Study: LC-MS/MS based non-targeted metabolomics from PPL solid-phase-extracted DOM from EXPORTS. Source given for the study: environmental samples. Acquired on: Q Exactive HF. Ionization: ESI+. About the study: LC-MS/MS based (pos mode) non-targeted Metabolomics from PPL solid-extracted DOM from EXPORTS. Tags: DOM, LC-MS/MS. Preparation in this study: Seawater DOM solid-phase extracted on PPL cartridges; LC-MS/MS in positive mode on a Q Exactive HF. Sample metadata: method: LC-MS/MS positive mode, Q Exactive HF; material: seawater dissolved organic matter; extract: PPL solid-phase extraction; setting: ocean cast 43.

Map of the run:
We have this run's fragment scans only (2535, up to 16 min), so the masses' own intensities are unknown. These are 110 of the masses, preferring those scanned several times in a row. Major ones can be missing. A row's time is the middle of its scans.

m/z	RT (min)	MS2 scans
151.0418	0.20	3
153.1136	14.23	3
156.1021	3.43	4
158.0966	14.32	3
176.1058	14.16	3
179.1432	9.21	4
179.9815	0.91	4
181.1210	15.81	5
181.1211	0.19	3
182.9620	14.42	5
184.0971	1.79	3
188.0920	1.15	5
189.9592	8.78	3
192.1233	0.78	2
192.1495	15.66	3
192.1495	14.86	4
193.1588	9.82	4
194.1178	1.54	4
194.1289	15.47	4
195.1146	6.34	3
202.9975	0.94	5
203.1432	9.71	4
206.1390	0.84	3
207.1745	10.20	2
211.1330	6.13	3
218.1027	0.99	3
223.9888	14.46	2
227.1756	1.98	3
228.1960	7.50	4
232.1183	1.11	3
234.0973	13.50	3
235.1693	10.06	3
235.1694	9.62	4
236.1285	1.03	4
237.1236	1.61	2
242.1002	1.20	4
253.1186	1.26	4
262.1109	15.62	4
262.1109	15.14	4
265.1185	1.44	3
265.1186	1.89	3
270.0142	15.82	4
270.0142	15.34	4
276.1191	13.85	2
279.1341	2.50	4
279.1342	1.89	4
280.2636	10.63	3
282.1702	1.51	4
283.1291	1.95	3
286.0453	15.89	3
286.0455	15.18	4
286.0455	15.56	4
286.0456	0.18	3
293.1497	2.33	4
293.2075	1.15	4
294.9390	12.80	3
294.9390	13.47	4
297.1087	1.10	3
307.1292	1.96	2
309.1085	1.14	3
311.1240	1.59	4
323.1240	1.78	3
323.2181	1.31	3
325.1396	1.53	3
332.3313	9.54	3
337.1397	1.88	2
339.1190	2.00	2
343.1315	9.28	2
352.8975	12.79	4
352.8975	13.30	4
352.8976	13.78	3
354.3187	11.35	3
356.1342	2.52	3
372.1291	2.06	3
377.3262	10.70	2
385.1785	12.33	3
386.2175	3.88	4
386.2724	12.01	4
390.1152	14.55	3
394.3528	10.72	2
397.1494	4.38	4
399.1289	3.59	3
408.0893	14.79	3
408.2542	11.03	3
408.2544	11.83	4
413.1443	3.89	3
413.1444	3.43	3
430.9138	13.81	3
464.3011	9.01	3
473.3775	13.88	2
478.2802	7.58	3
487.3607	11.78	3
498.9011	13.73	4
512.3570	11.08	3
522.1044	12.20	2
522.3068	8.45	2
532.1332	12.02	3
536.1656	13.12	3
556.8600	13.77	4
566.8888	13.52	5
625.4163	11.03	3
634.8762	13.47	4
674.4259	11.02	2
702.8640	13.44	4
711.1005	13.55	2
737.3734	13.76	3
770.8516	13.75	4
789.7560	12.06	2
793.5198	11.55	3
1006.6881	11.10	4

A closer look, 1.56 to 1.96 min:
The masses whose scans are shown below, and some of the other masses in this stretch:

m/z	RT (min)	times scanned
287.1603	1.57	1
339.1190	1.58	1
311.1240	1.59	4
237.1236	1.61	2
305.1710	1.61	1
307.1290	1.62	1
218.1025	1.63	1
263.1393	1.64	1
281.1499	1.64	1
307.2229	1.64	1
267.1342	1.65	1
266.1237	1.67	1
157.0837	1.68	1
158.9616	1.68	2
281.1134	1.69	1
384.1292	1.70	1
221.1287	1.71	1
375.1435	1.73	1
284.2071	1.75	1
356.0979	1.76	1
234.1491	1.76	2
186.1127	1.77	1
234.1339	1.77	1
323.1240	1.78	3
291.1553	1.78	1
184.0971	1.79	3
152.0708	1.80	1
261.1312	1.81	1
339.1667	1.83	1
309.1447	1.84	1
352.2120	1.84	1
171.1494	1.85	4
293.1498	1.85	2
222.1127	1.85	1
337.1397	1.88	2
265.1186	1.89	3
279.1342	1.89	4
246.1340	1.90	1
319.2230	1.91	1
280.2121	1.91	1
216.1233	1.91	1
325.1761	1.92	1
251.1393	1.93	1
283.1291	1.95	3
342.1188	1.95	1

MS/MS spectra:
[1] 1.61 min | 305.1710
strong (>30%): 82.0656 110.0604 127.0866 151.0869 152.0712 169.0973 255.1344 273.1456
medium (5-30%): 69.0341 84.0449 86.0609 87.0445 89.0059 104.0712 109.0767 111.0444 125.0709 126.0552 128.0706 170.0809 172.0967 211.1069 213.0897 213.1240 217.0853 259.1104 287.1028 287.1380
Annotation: Tentative composition C13H25N2O6+. (p = 0.58).
Peak assignments:
287.1380 = C13H21NO6+•
273.1456 = C12H21N2O5+ loss of CH4O
255.1344 = C12H19N2O4+
213.1240 = C10H17N2O3+ loss of C3H8O3
172.0967 = C8H14NO3+ loss of C5H11NO3
170.0809 = C8H12NO3+ loss of C5H13NO3
169.0973 = C8H13N2O2+ loss of C5H12O4
152.0712 = C8H10NO2+
151.0869 = C8H11N2O+
128.0706 = C6H10NO2+ loss of C7H15NO4
127.0866 = C6H11N2O+ loss of C7H14O5
126.0552 = C6H8NO2+ loss of C7H17NO4
125.0709 = C6H9N2O+ loss of C7H16O5
111.0444 = C6H7O2+ loss of C7H18N2O4
110.0604 = C6H8NO+ loss of C7H17NO5
109.0767 = C6H9N2+ loss of C7H16O6
104.0712 = C4H10NO2+
87.0445 = C4H7O2+
86.0609 = C4H8NO+
84.0449 = C4H6NO+
82.0656 = C5H8N+
69.0341 = C4H5O+

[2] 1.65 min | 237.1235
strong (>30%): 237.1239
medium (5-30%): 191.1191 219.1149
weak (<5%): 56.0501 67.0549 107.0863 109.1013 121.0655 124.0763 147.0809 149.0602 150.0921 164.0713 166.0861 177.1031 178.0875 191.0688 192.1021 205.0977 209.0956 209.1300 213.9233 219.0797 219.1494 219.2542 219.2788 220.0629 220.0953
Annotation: The ion is C12H17N2O3+. (p = 1.00).
Candidates for C12H16N2O3 [M+H]+, with the chance of each:
Cyclobarbital, CCC1(C2=CCCCC2)C(=O)NC(=O)NC1=O 29%
not listed 71%
Peak assignments:
237.1239 = precursor
209.1300 = C11H17N2O2+ loss of CO
205.0977 = C11H13N2O2+ loss of CH4O
192.1021 = C11H14NO2+ loss of CH3NO
191.1191 = C11H15N2O+ loss of CH2O2
178.0875 = C10H12NO2+ loss of C2H5NO
177.1031 = C10H13N2O+ loss of C2H4O2
166.0861 = C9H12NO2+ loss of C3H5NO
164.0713 = C9H10NO2+ loss of C3H7NO
150.0921 = C9H12NO+ loss of C3H5NO2
149.0602 = C9H9O2+ loss of C3H8N2O
147.0809 = C10H11O+ loss of C2H6N2O2
124.0763 = C7H10NO+ loss of C5H7NO2
121.0655 = C8H9O+ loss of C4H8N2O2
109.1013 = C8H13+ loss of C4H4N2O3
107.0863 = C8H11+ loss of C4H6N2O3
67.0549 = C5H7+ loss of C7H10N2O3
56.0501 = C3H6N+ loss of C9H11NO3

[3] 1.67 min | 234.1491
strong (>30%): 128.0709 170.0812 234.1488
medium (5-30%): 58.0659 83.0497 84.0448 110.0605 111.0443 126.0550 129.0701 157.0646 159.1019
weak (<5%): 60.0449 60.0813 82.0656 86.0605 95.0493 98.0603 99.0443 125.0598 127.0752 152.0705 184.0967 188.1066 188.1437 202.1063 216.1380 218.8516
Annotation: The ion is C14H20NO2+. (p = 0.94).
Peak assignments:
234.1488 = precursor
188.1437 = C13H18N+ loss of CH2O2
157.0646 = C11H9O+
152.0705 = C8H10NO2+ loss of C6H10
129.0701 = C10H9+ loss of C4H11NO2
128.0709 = C6H10NO2+ loss of C8H10
127.0752 = C7H11O2+ loss of C7H9N
126.0550 = C6H8NO2+ loss of C8H12
125.0598 = C7H9O2+ loss of C7H11N
111.0443 = C6H7O2+ loss of C8H13N
110.0605 = C6H8NO+ loss of C8H12O
99.0443 = C5H7O2+ loss of C9H13N
98.0603 = C5H8NO+ loss of C9H12O
95.0493 = C6H7O+ loss of C8H13NO
86.0605 = C4H8NO+ loss of C10H12O
84.0448 = C4H6NO+ loss of C10H14O
83.0497 = C5H7O+ loss of C9H13NO
82.0656 = C5H8N+ loss of C9H12O2
60.0813 = C3H10N+ loss of C11H10O2
60.0449 = C2H6NO+ loss of C12H14O
58.0659 = C3H8N+ loss of C11H12O2

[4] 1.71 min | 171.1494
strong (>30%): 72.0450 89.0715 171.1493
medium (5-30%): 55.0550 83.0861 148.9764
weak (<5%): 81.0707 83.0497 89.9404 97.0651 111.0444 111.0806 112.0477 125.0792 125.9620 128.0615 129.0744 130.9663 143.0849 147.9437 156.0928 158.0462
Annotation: Likely formula C9H18N2O ([M+H]+, ion C9H19N2O+). (p = 0.89).
Candidates for C9H18N2O [M+H]+, with the chance of each:
3-Cyclohexyl-1,1-dimethylurea, CN(C)C(=O)NC1CCCCC1 14%
not listed 86%
Peak assignments:
171.1493 = precursor
89.0715 = C3H9N2O+ loss of C6H10
83.0861 = C6H11+ loss of C3H8N2O
72.0450 = C3H6NO+ loss of C6H13N
55.0550 = C4H7+ loss of C5H12N2O

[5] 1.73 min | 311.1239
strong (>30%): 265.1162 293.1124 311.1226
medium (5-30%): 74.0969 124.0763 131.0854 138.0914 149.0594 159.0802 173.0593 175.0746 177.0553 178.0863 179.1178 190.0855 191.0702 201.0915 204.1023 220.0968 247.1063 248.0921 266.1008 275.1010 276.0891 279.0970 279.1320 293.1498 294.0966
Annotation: Small ions: 138.0914 C8H12NO+, 124.0763 C7H10NO+, 74.0969 C4H12N+.

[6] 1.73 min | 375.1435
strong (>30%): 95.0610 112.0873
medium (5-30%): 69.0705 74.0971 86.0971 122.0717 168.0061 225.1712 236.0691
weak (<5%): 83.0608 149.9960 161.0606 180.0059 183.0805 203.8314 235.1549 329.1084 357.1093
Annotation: Small ions: 122.0717 C6H8N3+, 112.0873 C5H10N3+, 95.0610 C5H7N2+, 86.0971 C5H12N+, 74.0971 C4H12N+, 69.0705 C5H9+.

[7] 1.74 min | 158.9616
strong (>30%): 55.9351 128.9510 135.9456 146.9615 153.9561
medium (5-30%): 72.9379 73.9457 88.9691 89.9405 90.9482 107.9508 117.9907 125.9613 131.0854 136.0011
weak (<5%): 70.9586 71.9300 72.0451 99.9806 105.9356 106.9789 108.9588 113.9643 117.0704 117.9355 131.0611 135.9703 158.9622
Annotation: Reads as salt cluster ion. (p = 0.80)

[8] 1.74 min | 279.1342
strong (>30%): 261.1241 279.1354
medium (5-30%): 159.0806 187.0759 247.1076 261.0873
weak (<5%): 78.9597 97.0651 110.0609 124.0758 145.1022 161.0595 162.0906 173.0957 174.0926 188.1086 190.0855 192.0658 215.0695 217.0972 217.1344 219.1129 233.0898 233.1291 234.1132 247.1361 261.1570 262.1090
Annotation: Tentative composition C14H19N2O4+. (p = 0.76).
Peak assignments:
279.1354 = precursor
262.1090 = C14H16NO4+ loss of NH3
261.1241 = C14H17N2O3+ loss of H2O
247.1076 = C13H15N2O3+ loss of CH4O
234.1132 = C13H16NO3+ loss of CH3NO
233.1291 = C13H17N2O2+ loss of CH2O2
219.1129 = C12H15N2O2+ loss of C2H4O2
217.1344 = C13H17N2O+ loss of CH2O3
217.0972 = C12H13N2O2+ loss of C2H6O2
192.0658 = C10H10NO3+ loss of C4H9NO
188.1086 = C12H14NO+ loss of C2H5NO3
187.0759 = C12H11O2+ loss of C2H8N2O2
174.0926 = C11H12NO+ loss of C3H7NO3
161.0595 = C10H9O2+ loss of C4H10N2O2
159.0806 = C11H11O+ loss of C3H8N2O3
145.1022 = C11H13+ loss of C3H6N2O4
124.0758 = C7H10NO+ loss of C7H9NO3
110.0609 = C6H8NO+ loss of C8H11NO3
97.0651 = C6H9O+ loss of C8H10N2O3

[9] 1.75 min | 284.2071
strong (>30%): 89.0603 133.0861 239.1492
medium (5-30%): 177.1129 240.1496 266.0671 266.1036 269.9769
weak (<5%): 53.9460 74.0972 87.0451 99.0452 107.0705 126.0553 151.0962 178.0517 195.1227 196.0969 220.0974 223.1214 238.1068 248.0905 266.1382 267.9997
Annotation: Tentatively 3,6,9,12,15-Pentaoxaheptadecan-1-ol, CCOCCOCCOCCOCCOCCO (C12H26O6, [M+NH4]+). (p = 0.53).
Candidates for C12H26O6 [M+NH4]+, with the chance of each:
3,6,9,12,15-Pentaoxaheptadecan-1-ol, CCOCCOCCOCCOCCOCCO 53%
not listed 47%
Peak assignments:
239.1492 = C10H23O6+ loss of C2H7N
195.1227 = C8H19O5+ loss of C4H11NO
151.0962 = C6H15O4+ loss of C6H15NO2
133.0861 = C6H13O3+
89.0603 = C4H9O2+

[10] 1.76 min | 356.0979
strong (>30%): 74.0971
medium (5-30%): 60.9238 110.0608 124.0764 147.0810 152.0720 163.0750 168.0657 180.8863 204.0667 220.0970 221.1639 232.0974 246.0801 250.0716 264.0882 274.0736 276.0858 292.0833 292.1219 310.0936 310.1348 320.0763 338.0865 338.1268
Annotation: Tentative composition C15H18NO9+. (p = 0.65).
Peak assignments:
310.0936 = C14H16NO7+ loss of CH2O2
292.0833 = C14H14NO6+ loss of CH2O2 + H2O
264.0882 = C13H14NO5+ loss of C2H4O4
250.0716 = C12H12NO5+ loss of C3H6O4
232.0974 = C13H14NO3+ loss of C2H4O6
220.0970 = C12H14NO3+ loss of C3H4O6
204.0667 = C11H10NO3+ loss of C4H8O6
168.0657 = C8H10NO3+ loss of C7H8O6
163.0750 = C10H11O2+ loss of C5H7NO7
152.0720 = C8H10NO2+
147.0810 = C10H11O+
124.0764 = C7H10NO+
110.0608 = C6H8NO+
74.0971 = C4H12N+

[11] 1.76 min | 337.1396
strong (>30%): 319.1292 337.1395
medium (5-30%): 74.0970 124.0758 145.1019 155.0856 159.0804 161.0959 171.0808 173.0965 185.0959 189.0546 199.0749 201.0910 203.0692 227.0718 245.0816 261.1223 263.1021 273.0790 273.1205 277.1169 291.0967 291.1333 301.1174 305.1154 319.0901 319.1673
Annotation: Likely formula C16H20N2O6 ([M+H]+, ion C16H21N2O6+). This scan alone may not settle the call. (p = 0.75).
Peak assignments:
337.1395 = precursor
319.1292 = C16H19N2O5+ loss of H2O
245.0816 = C14H13O4+ loss of C2H8N2O2
227.0718 = C14H11O3+
201.0910 = C13H13O2+ loss of C3H8N2O4
189.0546 = C11H9O3+ loss of C5H12N2O3
185.0959 = C13H13O+ loss of C3H8N2O5
173.0965 = C12H13O+ loss of C4H8N2O5
171.0808 = C12H11O+ loss of C4H10N2O5
161.0959 = C11H13O+ loss of C5H8N2O5
159.0804 = C11H11O+ loss of C5H10N2O5
155.0856 = C12H11+ loss of C4H10N2O6
145.1019 = C11H13+ loss of C5H8N2O6
124.0758 = C7H10NO+
74.0970 = C4H12N+

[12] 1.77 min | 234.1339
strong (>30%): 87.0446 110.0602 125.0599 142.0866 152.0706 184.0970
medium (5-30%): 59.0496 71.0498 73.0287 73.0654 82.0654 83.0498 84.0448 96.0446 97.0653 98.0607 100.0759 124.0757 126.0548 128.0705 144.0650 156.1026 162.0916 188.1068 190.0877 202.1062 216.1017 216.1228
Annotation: Likely formula C10H19NO5 ([M+H]+, ion C10H20NO5+). (p = 0.81).
Candidates for C10H19NO5 [M+H]+, with the chance of each:
N-(4-hydroxy-5,6-dimethoxy-2-methyloxan-3-yl)acetamide, COC1OC(C)C(NC(C)=O)C(O)C1OC 28%
N-(4-hydroxy-2,5-dimethoxy-6-methyloxan-3-yl)acetamide, COC1OC(C)C(OC)C(O)C1NC(C)=O 7%
not listed 65%
Peak assignments:
216.1228 = C10H18NO4+ loss of H2O
184.0970 = C9H14NO3+
162.0916 = C10H12NO+
156.1026 = C8H14NO2+ loss of C2H6O3
152.0706 = C8H10NO2+
142.0866 = C7H12NO2+ loss of C3H8O3
128.0705 = C6H10NO2+ loss of C4H10O3
126.0548 = C6H8NO2+
125.0599 = C7H9O2+
124.0757 = C7H10NO+
110.0602 = C6H8NO+
100.0759 = C5H10NO+ loss of C5H10O4
98.0607 = C5H8NO+ loss of C5H12O4
97.0653 = C6H9O+ loss of C4H11NO4
96.0446 = C5H6NO+
87.0446 = C4H7O2+ loss of C6H13NO3
84.0448 = C4H6NO+ loss of C6H14O4
83.0498 = C5H7O+ loss of C5H13NO4
82.0654 = C5H8N+ loss of C5H12O5
73.0654 = C4H9O+ loss of C6H11NO4
73.0287 = C3H5O2+ loss of C7H15NO3
71.0498 = C4H7O+ loss of C6H13NO4
59.0496 = C3H7O+ loss of C7H13NO4

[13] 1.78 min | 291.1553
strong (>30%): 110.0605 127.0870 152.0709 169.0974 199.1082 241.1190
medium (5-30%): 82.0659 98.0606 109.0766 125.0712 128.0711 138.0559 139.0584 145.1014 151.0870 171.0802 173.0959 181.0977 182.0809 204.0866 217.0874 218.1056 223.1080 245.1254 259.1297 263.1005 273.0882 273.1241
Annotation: Likely formula C12H22N2O6 ([M+H]+, ion C12H23N2O6+). (p = 0.94).
Peak assignments:
259.1297 = C11H19N2O5+ loss of CH4O
241.1190 = C11H17N2O4+
223.1080 = C11H15N2O3+
204.0866 = C8H14NO5+ loss of C4H9NO
199.1082 = C9H15N2O3+ loss of C3H8O3
182.0809 = C9H12NO3+
181.0977 = C9H13N2O2+
169.0974 = C8H13N2O2+ loss of C4H10O4
152.0709 = C8H10NO2+
151.0870 = C8H11N2O+
145.1014 = C11H13+
138.0559 = C7H8NO2+
128.0711 = C6H10NO2+ loss of C6H13NO4
127.0870 = C6H11N2O+ loss of C6H12O5
125.0712 = C6H9N2O+ loss of C6H14O5
110.0605 = C6H8NO+ loss of C6H15NO5
109.0766 = C6H9N2+ loss of C6H14O6
98.0606 = C5H8NO+ loss of C7H15NO5
82.0659 = C5H8N+

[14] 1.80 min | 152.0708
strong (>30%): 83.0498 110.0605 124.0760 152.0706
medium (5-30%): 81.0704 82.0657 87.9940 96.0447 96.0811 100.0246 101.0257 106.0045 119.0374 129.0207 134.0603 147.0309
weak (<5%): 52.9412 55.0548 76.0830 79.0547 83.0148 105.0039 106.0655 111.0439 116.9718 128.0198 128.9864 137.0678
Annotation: The ion is C8H10NO2+. (p = 1.00).
Peak assignments:
152.0706 = precursor
134.0603 = C8H8NO+ loss of H2O
124.0760 = C7H10NO+ loss of CO
110.0605 = C6H8NO+ loss of C2H2O
106.0655 = C7H8N+ loss of CH2O2
96.0811 = C6H10N+ loss of C2O2
96.0447 = C5H6NO+ loss of C3H4O
83.0498 = C5H7O+ loss of C3H3NO
82.0657 = C5H8N+ loss of C3H2O2
81.0704 = C6H9+ loss of C2HNO2
79.0547 = C6H7+ loss of C2H3NO2
55.0548 = C4H7+ loss of C4H3NO2

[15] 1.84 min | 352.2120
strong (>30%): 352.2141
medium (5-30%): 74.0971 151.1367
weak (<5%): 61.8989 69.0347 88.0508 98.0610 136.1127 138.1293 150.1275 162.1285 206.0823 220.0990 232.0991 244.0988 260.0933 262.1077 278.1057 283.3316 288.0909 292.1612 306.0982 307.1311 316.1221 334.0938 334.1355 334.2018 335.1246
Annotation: Tentative composition C19H30NO5+.

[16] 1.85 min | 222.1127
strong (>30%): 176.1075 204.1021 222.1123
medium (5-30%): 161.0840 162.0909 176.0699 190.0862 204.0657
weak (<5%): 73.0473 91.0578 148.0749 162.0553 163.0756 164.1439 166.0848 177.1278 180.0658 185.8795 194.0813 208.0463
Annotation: Likely formula C12H15NO3 ([M+H]+, ion C12H16NO3+). (p = 0.87).
Peak assignments:
222.1123 = precursor
204.1021 = C12H14NO2+ loss of H2O
194.0813 = C10H12NO3+ loss of C2H4
190.0862 = C11H12NO2+ loss of CH4O
180.0658 = C9H10NO3+ loss of C3H6
176.1075 = C11H14NO+ loss of CH2O2
163.0756 = C10H11O2+ loss of C2H5NO
162.0909 = C10H12NO+ loss of C2H4O2
162.0553 = C9H8NO2+ loss of C3H8O
161.0840 = C10H11NO+•

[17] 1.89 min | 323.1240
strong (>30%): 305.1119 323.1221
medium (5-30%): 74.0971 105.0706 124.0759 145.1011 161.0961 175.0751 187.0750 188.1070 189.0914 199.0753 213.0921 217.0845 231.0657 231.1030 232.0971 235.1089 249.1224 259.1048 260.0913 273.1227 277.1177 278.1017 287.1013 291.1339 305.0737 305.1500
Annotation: Small ions: 124.0759 C7H10NO+, 105.0706 C8H9+, 74.0971 C4H12N+.

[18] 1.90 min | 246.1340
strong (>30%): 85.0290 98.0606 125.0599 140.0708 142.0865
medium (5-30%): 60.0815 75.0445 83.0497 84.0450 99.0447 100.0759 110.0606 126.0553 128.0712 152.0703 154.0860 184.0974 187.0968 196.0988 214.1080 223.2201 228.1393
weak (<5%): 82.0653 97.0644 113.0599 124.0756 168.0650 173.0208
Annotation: [M+H]+ of CAR 4:1;O, C11H19NO5 (rule-based lipid annotation).
Peak assignments:
214.1080 = C10H16NO4+ loss of CH4O
187.0968 = C9H15O4+ loss of C2H5NO
184.0974 = C9H14NO3+ loss of C2H6O2
154.0860 = C8H12NO2+ loss of C3H8O3
152.0703 = C8H10NO2+
142.0865 = C7H12NO2+ loss of C4H8O3
140.0708 = C7H10NO2+ loss of C4H10O3
128.0712 = C6H10NO2+ loss of C5H10O3
126.0553 = C6H8NO2+ loss of C5H12O3
125.0599 = C7H9O2+ loss of C4H11NO3
124.0756 = C7H10NO+ loss of C4H10O4
110.0606 = C6H8NO+ loss of C5H12O4
100.0759 = C5H10NO+ loss of C6H10O4
99.0447 = C5H7O2+ loss of C6H13NO3
98.0606 = C5H8NO+ loss of C6H12O4
97.0644 = C6H9O+ loss of C5H11NO4
85.0290 = C4H5O2+ loss of C7H15NO3
84.0450 = C4H6NO+ loss of C7H14O4
83.0497 = C5H7O+ loss of C6H13NO4
75.0445 = C3H7O2+ loss of C8H13NO3
60.0815 = C3H10N+ loss of C8H10O5

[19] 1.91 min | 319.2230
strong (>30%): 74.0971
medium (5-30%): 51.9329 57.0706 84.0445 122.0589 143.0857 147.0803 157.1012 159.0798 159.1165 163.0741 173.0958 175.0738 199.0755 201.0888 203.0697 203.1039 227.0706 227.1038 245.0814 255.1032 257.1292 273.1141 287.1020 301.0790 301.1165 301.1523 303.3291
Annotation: Small ions: 84.0445 C4H6NO+, 74.0971 C4H12N+, 57.0706 C4H9+.

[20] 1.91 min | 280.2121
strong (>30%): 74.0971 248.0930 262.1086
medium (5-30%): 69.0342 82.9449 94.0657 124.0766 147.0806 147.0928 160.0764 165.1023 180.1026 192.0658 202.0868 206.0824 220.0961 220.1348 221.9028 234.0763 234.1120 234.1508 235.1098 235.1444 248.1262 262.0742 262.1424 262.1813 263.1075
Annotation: Tentative composition C13H30NO5+. This spectrum alone may not be enough to confirm it.

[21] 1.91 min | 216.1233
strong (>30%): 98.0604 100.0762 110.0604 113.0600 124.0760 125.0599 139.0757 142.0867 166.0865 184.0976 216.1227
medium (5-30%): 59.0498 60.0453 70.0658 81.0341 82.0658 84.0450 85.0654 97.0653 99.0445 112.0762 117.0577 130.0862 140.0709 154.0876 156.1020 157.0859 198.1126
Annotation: The ion is C10H18NO4+. (p = 1.00).
Peak assignments:
216.1227 = precursor
198.1126 = C10H16NO3+ loss of H2O
184.0976 = C9H14NO3+ loss of CH4O
166.0865 = C9H12NO2+
157.0859 = C8H13O3+ loss of C2H5NO
156.1020 = C8H14NO2+ loss of C2H4O2
154.0876 = C8H12NO2+ loss of C2H6O2
142.0867 = C7H12NO2+ loss of C3H6O2
140.0709 = C7H10NO2+ loss of C3H8O2
139.0757 = C8H11O2+ loss of C2H7NO2
130.0862 = C6H12NO2+ loss of C4H6O2
125.0599 = C7H9O2+ loss of C3H9NO2
124.0760 = C7H10NO+ loss of C3H8O3
117.0577 = C8H7N+•
113.0600 = C6H9O2+ loss of C4H9NO2
112.0762 = C6H10NO+ loss of C4H8O3
110.0604 = C6H8NO+ loss of C4H10O3
100.0762 = C5H10NO+ loss of C5H8O3
99.0445 = C5H7O2+ loss of C5H11NO2
98.0604 = C5H8NO+ loss of C5H10O3
97.0653 = C6H9O+ loss of C4H9NO3
85.0654 = C5H9O+ loss of C5H9NO3
84.0450 = C4H6NO+ loss of C6H12O3
82.0658 = C5H8N+ loss of C5H10O4
81.0341 = C5H5O+ loss of C5H13NO3
70.0658 = C4H8N+ loss of C6H10O4
60.0453 = C2H6NO+ loss of C8H12O3
59.0498 = C3H7O+ loss of C7H11NO3

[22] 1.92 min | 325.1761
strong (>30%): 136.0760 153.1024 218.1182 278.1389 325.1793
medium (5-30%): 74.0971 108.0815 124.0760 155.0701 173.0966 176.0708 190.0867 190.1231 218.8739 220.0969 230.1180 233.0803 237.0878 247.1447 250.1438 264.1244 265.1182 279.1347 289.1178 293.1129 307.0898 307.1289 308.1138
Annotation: The ion is C16H25N2O5+. (p = 0.98).
Peak assignments:
325.1793 = precursor
279.1347 = C14H19N2O4+ loss of C2H6O
278.1389 = C15H20NO4+ loss of CH5NO
264.1244 = C14H18NO4+ loss of C2H7NO
250.1438 = C14H20NO3+ loss of C2H5NO2
247.1447 = C14H19N2O2+ loss of C2H6O3
237.0878 = C11H13N2O4+ loss of C5H12O
230.1180 = C14H16NO2+
220.0969 = C12H14NO3+ loss of C4H11NO2
218.1182 = C13H16NO2+ loss of C3H9NO3
190.1231 = C12H16NO+ loss of C4H9NO4
190.0867 = C11H12NO2+ loss of C5H13NO3
176.0708 = C10H10NO2+ loss of C6H15NO3
173.0966 = C12H13O+ loss of C4H12N2O4
155.0701 = C8H11O3+ loss of C8H14N2O2
153.1024 = C8H13N2O+ loss of C8H12O4
136.0760 = C8H10NO+ loss of C8H15NO4
124.0760 = C7H10NO+
108.0815 = C7H10N+
74.0971 = C4H12N+

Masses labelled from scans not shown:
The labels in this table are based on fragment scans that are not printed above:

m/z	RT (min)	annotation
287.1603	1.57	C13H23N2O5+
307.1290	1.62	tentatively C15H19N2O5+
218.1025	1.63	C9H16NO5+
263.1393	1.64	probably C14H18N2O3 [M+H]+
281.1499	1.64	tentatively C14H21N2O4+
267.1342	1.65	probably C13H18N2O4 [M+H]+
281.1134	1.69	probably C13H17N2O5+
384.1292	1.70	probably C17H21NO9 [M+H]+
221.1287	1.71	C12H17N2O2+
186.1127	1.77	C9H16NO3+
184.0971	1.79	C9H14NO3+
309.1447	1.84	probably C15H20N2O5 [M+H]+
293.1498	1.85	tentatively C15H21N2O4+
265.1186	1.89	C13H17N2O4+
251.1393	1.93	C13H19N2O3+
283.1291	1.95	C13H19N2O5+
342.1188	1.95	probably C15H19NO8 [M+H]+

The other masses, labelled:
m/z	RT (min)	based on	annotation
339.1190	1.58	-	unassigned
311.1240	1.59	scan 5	unassigned
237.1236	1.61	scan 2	C12H17N2O3+
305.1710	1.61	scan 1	tentatively C13H25N2O6+
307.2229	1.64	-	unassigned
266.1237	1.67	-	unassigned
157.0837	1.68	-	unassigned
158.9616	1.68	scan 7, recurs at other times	probably a salt cluster ion (perhaps background, or a peak's tail)
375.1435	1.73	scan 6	unassigned
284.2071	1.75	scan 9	tentatively 3,6,9,12,15-Pentaoxaheptadecan-1-ol, C12H26O6 [M+NH4]+, usually a lab contaminant
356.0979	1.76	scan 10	tentatively C15H18NO9+
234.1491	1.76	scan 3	C14H20NO2+
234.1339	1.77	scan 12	probably C10H19NO5 [M+H]+
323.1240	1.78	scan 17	unassigned
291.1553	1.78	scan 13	probably C12H22N2O6 [M+H]+
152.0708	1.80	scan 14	C8H10NO2+
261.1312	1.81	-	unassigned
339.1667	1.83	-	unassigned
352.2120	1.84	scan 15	tentatively C19H30NO5+
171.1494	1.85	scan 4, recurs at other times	probably C9H18N2O [M+H]+ (perhaps background, or a peak's tail)
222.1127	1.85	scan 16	probably C12H15NO3 [M+H]+
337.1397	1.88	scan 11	probably C16H20N2O6 [M+H]+
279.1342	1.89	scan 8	tentatively C14H19N2O4+
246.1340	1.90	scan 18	CAR 4:1;O, C11H19NO5 [M+H]+
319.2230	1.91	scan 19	unassigned
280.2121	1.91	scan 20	tentatively C13H30NO5+
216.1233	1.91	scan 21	C10H18NO4+
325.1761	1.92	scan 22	C16H25N2O5+